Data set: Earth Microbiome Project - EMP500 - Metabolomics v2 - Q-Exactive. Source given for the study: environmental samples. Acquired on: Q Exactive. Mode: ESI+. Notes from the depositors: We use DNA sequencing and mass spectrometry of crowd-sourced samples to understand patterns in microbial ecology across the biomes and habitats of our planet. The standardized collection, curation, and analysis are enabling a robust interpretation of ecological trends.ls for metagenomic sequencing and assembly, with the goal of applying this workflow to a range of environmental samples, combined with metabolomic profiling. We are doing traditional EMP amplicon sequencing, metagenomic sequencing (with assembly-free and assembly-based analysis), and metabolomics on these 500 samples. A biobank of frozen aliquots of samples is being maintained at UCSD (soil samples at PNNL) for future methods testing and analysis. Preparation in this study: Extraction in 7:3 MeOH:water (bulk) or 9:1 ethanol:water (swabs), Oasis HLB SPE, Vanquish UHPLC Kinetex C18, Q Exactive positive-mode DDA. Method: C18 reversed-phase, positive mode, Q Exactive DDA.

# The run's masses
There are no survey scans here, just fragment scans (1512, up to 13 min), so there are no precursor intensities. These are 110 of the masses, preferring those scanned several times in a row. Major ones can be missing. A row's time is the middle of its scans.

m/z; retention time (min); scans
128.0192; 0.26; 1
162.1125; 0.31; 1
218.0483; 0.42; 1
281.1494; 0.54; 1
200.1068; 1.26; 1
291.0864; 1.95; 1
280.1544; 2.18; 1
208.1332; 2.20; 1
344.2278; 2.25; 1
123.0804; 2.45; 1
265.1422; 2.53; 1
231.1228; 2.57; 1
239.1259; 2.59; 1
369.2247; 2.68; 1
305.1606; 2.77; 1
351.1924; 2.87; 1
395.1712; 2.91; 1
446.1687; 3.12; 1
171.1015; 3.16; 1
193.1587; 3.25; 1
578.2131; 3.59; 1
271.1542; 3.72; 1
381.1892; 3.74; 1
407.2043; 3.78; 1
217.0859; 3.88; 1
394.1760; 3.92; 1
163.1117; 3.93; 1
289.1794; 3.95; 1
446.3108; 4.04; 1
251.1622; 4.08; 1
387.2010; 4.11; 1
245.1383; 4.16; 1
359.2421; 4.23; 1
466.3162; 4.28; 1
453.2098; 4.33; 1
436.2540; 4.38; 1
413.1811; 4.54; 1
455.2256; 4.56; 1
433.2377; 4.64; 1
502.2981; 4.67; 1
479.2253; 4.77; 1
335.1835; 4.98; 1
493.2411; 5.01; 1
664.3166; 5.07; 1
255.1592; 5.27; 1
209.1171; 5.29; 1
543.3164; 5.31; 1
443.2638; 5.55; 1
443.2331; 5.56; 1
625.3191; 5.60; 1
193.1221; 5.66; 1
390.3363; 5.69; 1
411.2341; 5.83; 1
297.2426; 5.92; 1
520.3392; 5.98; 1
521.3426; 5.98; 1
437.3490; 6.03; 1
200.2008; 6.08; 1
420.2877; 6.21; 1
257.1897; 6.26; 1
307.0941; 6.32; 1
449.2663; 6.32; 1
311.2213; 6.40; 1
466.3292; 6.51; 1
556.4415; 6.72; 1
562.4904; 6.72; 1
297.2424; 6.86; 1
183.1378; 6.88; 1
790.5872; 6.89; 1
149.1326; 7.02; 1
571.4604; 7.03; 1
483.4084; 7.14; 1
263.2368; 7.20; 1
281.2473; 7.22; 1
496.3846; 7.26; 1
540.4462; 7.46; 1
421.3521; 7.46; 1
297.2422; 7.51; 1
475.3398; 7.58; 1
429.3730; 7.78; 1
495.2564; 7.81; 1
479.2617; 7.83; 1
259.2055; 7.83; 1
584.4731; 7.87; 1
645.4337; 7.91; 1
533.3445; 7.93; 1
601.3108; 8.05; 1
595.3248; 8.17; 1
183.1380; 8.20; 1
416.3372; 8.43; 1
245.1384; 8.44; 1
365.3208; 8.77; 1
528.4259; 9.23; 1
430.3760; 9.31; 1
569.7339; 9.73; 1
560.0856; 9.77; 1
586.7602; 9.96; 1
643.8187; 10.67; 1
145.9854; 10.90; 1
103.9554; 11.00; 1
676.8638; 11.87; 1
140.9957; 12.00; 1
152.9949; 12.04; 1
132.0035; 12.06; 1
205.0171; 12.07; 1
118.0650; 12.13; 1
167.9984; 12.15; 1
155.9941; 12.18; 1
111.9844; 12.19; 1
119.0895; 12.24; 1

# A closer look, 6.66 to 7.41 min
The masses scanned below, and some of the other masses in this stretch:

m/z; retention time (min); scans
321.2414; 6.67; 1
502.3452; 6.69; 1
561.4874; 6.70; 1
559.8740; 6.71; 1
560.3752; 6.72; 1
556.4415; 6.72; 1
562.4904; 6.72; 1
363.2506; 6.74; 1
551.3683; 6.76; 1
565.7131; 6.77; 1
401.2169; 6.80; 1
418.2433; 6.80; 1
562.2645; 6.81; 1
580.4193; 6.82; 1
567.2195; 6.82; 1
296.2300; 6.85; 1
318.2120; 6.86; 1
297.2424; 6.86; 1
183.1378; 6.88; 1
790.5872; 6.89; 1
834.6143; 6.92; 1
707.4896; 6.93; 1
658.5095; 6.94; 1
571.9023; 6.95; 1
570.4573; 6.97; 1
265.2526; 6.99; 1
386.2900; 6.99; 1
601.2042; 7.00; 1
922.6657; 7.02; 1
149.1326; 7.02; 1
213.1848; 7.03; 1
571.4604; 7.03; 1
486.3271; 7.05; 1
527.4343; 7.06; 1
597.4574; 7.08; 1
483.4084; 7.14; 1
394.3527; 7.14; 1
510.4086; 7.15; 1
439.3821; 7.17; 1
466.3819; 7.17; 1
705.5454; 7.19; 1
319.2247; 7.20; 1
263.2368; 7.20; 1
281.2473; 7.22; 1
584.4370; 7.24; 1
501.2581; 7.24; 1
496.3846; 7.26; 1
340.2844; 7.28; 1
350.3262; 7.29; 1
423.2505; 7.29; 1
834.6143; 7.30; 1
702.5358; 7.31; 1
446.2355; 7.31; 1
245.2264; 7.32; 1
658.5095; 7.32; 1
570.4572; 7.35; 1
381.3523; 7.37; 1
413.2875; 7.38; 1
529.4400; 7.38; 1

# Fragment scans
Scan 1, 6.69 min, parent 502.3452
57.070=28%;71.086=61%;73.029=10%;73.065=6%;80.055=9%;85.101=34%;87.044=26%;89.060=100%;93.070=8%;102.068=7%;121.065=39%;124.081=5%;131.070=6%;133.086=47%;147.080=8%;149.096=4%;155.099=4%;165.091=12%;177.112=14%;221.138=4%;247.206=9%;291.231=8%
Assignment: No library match. Formula: undetermined. By mass alone: 133.086 C6H13O3+, 121.065 C8H9O+, 89.060 C4H9O2+, 85.101 C6H13+, 71.086 C5H11+. Possible markers: 133.086 (polyethylene glycol unit), 89.060 (polyethylene glycol unit).

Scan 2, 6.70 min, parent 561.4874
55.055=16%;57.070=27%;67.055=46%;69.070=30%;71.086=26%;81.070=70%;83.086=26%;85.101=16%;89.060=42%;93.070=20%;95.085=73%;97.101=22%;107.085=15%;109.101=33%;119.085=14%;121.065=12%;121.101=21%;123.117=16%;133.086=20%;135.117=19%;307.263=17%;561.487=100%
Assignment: Tentative composition C36H65O4+. Confidence 0.56.

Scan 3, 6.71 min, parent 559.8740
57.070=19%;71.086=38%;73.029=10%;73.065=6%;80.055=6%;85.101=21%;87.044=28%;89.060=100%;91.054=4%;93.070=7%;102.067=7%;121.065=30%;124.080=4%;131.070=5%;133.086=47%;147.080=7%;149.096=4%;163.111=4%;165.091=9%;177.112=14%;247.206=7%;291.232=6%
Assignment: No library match. Formula: undetermined. By mass alone: 133.086 C6H13O3+, 121.065 C8H9O+, 89.060 C4H9O2+, 87.044 C4H7O2+, 71.086 C5H11+. Possible markers: 133.086 (polyethylene glycol unit), 89.060 (polyethylene glycol unit).

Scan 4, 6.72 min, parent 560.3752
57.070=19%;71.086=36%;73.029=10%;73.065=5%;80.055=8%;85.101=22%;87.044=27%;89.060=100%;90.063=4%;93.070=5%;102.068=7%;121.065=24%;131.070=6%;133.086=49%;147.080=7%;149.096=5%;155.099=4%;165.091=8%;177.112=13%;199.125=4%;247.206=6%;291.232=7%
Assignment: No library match. Formula: undetermined. By mass alone: 133.086 C6H13O3+, 121.065 C8H9O+, 89.060 C4H9O2+, 87.044 C4H7O2+, 71.086 C5H11+. Possible markers: 133.086 (polyethylene glycol unit), 89.060 (polyethylene glycol unit).

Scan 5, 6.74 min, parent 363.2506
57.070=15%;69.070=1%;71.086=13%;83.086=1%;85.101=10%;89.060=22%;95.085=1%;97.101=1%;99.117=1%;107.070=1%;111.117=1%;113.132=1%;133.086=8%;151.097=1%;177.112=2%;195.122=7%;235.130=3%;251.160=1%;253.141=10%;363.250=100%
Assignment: Ion C20H36NaO4+, likely [M+Na]+ of C20H36O4; structure open. Another ion of the same compound would help confirm this. Confidence 0.86.

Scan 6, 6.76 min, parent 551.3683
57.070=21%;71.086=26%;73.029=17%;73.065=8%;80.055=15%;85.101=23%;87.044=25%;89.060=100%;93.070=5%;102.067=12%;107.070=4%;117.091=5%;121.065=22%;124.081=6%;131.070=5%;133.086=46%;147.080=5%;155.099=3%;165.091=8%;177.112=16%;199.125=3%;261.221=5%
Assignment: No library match. Formula candidates: C30H51N2O7+ 0.34. By mass alone: 133.086 C6H13O3+, 89.060 C4H9O2+, 87.044 C4H7O2+, 85.101 C6H13+, 71.086 C5H11+. Possible markers: 133.086 (polyethylene glycol unit), 89.060 (polyethylene glycol unit).

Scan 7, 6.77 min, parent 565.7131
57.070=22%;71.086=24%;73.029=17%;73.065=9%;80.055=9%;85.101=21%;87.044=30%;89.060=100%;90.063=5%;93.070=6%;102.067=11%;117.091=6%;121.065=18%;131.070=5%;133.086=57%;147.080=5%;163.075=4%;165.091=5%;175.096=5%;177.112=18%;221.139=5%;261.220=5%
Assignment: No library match. Formula: undetermined. By mass alone: 133.086 C6H13O3+, 89.060 C4H9O2+, 87.044 C4H7O2+, 71.086 C5H11+, 57.070 C4H9+. Possible markers: 133.086 (polyethylene glycol unit), 89.060 (polyethylene glycol unit).

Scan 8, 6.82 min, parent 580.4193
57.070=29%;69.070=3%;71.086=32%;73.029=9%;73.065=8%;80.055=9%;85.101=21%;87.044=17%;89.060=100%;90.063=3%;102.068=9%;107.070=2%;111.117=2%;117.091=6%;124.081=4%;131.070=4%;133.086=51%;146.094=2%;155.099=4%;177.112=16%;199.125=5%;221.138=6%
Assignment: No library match. Formula candidates: C33H58NO7+ 0.32. By mass alone: 133.086 C6H13O3+, 89.060 C4H9O2+, 85.101 C6H13+, 71.086 C5H11+, 57.070 C4H9+. Possible markers: 133.086 (polyethylene glycol unit), 89.060 (polyethylene glycol unit).

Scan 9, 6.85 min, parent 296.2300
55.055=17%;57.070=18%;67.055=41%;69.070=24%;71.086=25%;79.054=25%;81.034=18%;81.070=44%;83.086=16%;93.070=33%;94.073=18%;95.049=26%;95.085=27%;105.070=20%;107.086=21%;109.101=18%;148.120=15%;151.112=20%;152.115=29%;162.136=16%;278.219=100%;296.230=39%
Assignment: Composition C18H31O3+; not identified further. Confidence 0.98. Likely class: Fatty Acyls. What was isolated is the M+1 isotope of that ion.

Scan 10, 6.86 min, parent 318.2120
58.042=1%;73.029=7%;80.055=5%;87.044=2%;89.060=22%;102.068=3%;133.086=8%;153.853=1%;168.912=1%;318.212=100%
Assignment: Tentative composition C18H30NaO3+. What was isolated is the M+1 isotope of that ion. Confidence 0.65.

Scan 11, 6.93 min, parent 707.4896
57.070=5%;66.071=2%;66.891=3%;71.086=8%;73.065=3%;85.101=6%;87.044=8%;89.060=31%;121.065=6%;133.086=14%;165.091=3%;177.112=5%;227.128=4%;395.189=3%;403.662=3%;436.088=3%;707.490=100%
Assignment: Ion C35H72NaO12+, likely [M+Na]+ of C35H72O12; structure open. Another ion of the same compound would help confirm this. Confidence 0.86.

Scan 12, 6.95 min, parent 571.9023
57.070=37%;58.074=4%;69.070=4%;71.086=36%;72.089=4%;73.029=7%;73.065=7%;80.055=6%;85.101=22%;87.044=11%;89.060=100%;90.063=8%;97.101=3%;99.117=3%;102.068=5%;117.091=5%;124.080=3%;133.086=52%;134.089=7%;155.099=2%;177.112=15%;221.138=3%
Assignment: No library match. Formula: undetermined. By mass alone: 133.086 C6H13O3+, 89.060 C4H9O2+, 85.101 C6H13+, 71.086 C5H11+, 57.070 C4H9+. Possible markers: 133.086 (polyethylene glycol unit), 89.060 (polyethylene glycol unit).

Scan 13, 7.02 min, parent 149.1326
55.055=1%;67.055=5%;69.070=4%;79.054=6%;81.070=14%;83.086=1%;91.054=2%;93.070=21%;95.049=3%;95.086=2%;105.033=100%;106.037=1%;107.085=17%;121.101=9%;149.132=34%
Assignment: Composition C11H17+; not identified further. May be an in-source fragment.

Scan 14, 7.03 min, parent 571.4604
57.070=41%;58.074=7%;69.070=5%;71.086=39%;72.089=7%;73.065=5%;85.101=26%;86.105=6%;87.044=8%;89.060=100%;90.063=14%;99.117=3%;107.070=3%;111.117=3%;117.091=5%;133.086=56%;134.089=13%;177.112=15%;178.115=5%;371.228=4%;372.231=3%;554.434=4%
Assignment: Tentatively CCCCCCCCCCCCCOCCOCCOCCOCCOCCOCCOCCOCCO or a related isomer (C29H60O9, [M+NH4]+). What was isolated is the M+1 isotope of that ion. Confidence 0.52.

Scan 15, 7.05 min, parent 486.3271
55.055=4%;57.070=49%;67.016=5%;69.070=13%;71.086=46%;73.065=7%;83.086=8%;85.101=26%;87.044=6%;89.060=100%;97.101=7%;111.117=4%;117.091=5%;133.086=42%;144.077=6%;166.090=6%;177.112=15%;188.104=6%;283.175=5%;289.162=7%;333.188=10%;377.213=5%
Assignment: Tentative composition C22H48NO10+. This spectrum alone may not be enough to confirm it. Confidence 0.52.

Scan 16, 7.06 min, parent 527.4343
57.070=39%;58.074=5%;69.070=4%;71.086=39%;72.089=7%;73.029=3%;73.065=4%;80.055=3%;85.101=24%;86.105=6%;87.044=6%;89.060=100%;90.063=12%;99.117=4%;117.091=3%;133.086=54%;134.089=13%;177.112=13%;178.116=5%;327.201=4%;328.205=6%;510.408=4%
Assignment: Tentatively CCCCCCCCCCCCCOCCOCCOCCOCCOCCOCCOCCO or a related isomer (C27H56O8, [M+NH4]+). What was isolated is the M+1 isotope of that ion. Confidence 0.61.

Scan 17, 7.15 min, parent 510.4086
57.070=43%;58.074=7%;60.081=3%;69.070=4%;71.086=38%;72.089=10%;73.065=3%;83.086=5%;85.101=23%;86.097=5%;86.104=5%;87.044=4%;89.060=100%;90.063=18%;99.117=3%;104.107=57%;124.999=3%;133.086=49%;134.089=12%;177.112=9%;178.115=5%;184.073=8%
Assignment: Composition C27H57O8+; not identified further. What was isolated is the M+1 isotope of that ion. Confidence 0.91.

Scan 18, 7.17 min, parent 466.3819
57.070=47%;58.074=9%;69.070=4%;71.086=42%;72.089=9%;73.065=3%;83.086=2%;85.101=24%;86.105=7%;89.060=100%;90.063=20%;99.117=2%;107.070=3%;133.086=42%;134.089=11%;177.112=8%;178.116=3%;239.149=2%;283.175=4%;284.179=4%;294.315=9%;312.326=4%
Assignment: Ion C25H53O7+, likely [M+H]+ of C25H52O7; structure open. What was isolated is the M+1 isotope of that ion. Confidence 0.86.

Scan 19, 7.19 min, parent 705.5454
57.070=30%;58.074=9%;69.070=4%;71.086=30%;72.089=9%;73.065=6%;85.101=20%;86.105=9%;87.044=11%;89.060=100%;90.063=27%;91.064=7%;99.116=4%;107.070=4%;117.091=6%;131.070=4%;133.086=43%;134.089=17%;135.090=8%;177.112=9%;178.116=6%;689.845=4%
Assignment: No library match. Formula: undetermined. By mass alone: 133.086 C6H13O3+, 89.060 C4H9O2+, 85.101 C6H13+, 71.086 C5H11+, 57.070 C4H9+. Possible markers: 133.086 (polyethylene glycol unit), 89.060 (polyethylene glycol unit).

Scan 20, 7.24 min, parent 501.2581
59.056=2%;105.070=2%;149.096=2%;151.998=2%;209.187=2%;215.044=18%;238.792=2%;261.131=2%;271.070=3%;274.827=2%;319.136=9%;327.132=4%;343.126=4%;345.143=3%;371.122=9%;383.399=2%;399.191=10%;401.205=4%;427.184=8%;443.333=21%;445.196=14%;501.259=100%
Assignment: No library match. Formula: undetermined. Precursor loses C4H8 to 445.196. By mass alone: 149.096 C10H13O+, 105.070 C8H9+.

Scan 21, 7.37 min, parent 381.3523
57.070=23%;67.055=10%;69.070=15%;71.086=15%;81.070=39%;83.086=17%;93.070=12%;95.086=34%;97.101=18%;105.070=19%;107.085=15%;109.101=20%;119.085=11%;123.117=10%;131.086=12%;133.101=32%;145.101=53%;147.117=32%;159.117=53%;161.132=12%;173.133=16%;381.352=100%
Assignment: Ion C28H45+, likely [M+H-2H2O]+ of C28H48O2; structure open. Confidence 0.83. Likely class: Steroids and steroid derivatives.

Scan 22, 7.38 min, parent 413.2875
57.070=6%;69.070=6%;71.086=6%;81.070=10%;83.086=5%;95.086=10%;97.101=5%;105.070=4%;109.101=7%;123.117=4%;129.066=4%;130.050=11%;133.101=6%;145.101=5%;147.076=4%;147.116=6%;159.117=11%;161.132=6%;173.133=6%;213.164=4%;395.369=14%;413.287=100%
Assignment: Tentative composition C21H42NaO6+. Another ion of the same compound would help confirm this. Confidence 0.84.

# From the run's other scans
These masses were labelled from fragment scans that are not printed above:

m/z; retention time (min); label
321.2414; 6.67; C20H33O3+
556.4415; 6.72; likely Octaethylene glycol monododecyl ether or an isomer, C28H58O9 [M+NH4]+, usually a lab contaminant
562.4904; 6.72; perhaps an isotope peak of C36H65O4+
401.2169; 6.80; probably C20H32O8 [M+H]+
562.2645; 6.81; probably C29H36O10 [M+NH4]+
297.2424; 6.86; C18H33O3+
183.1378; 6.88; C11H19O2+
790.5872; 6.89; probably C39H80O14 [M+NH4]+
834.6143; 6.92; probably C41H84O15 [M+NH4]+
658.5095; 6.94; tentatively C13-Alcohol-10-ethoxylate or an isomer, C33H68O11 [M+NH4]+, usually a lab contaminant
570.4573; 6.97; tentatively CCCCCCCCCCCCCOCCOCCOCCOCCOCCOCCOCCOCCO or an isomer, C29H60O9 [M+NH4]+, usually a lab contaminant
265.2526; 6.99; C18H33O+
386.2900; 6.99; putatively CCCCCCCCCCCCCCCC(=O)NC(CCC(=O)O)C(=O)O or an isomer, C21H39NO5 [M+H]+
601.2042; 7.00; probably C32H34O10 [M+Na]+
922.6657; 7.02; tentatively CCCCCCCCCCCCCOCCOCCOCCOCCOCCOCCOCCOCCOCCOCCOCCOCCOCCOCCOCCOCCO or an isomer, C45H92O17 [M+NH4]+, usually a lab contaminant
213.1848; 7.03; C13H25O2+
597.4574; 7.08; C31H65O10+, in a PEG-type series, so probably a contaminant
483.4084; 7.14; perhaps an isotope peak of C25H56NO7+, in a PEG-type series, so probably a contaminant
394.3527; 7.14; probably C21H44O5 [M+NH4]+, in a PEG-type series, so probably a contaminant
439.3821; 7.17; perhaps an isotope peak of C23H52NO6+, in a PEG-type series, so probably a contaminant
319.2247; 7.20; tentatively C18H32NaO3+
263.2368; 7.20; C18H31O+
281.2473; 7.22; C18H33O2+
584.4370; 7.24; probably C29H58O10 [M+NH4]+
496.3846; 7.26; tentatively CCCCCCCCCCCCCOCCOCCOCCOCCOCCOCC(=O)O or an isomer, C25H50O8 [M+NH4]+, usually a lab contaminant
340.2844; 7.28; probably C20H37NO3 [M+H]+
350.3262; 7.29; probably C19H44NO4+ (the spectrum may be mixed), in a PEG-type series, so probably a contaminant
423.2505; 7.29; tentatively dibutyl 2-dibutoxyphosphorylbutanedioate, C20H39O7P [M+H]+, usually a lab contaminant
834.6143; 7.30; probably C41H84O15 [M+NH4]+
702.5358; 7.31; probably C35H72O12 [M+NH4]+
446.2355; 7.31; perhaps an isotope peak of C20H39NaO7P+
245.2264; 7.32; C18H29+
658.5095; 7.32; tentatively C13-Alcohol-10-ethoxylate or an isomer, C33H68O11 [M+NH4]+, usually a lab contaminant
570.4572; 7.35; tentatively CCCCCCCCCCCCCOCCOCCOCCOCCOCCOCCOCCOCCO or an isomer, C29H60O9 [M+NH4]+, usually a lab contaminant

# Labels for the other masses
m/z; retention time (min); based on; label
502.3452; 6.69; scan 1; unknown
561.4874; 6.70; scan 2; tentatively C36H65O4+
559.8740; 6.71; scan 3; unknown
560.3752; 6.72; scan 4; unknown
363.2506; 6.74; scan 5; probably C20H36O4 [M+Na]+
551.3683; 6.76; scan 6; unknown
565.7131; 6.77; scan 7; unknown
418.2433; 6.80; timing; probably [M+NH4]+ of the molecule that gives 401.2169 (C20H32O8)
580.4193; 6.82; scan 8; unknown
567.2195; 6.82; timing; probably [M+Na]+ of the molecule that gives 562.2645 (C29H36O10)
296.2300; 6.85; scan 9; perhaps an isotope peak of C18H31O3+
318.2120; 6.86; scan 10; perhaps an isotope peak of C18H30NaO3+
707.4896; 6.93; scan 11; probably C35H72O12 [M+Na]+
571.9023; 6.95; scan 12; unknown
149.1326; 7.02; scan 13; probably C11H17+
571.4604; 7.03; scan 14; perhaps an isotope peak of C29H64NO9+, in a PEG-type series, so probably a contaminant
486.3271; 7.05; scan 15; tentatively C22H48NO10+
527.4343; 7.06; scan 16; perhaps an isotope peak of C27H60NO8+, in a PEG-type series, so probably a contaminant
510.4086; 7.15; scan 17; perhaps an isotope peak of C27H57O8+
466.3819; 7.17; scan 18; perhaps an isotope peak of C25H53O7+
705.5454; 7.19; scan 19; unknown
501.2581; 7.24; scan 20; unknown
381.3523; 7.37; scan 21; probably C28H48O2 [M+H-2H2O]+
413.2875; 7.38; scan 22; tentatively C21H42NaO6+
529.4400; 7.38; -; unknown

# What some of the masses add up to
- At 6.80 min, 2 masses probably come from one molecule, C20H32O8: 401.2169 [M+H]+ and 418.2433 [M+NH4]+.
- At 6.81 min, 2 masses probably come from one molecule, C29H36O10: 562.2645 [M+NH4]+ and 567.2195 [M+Na]+.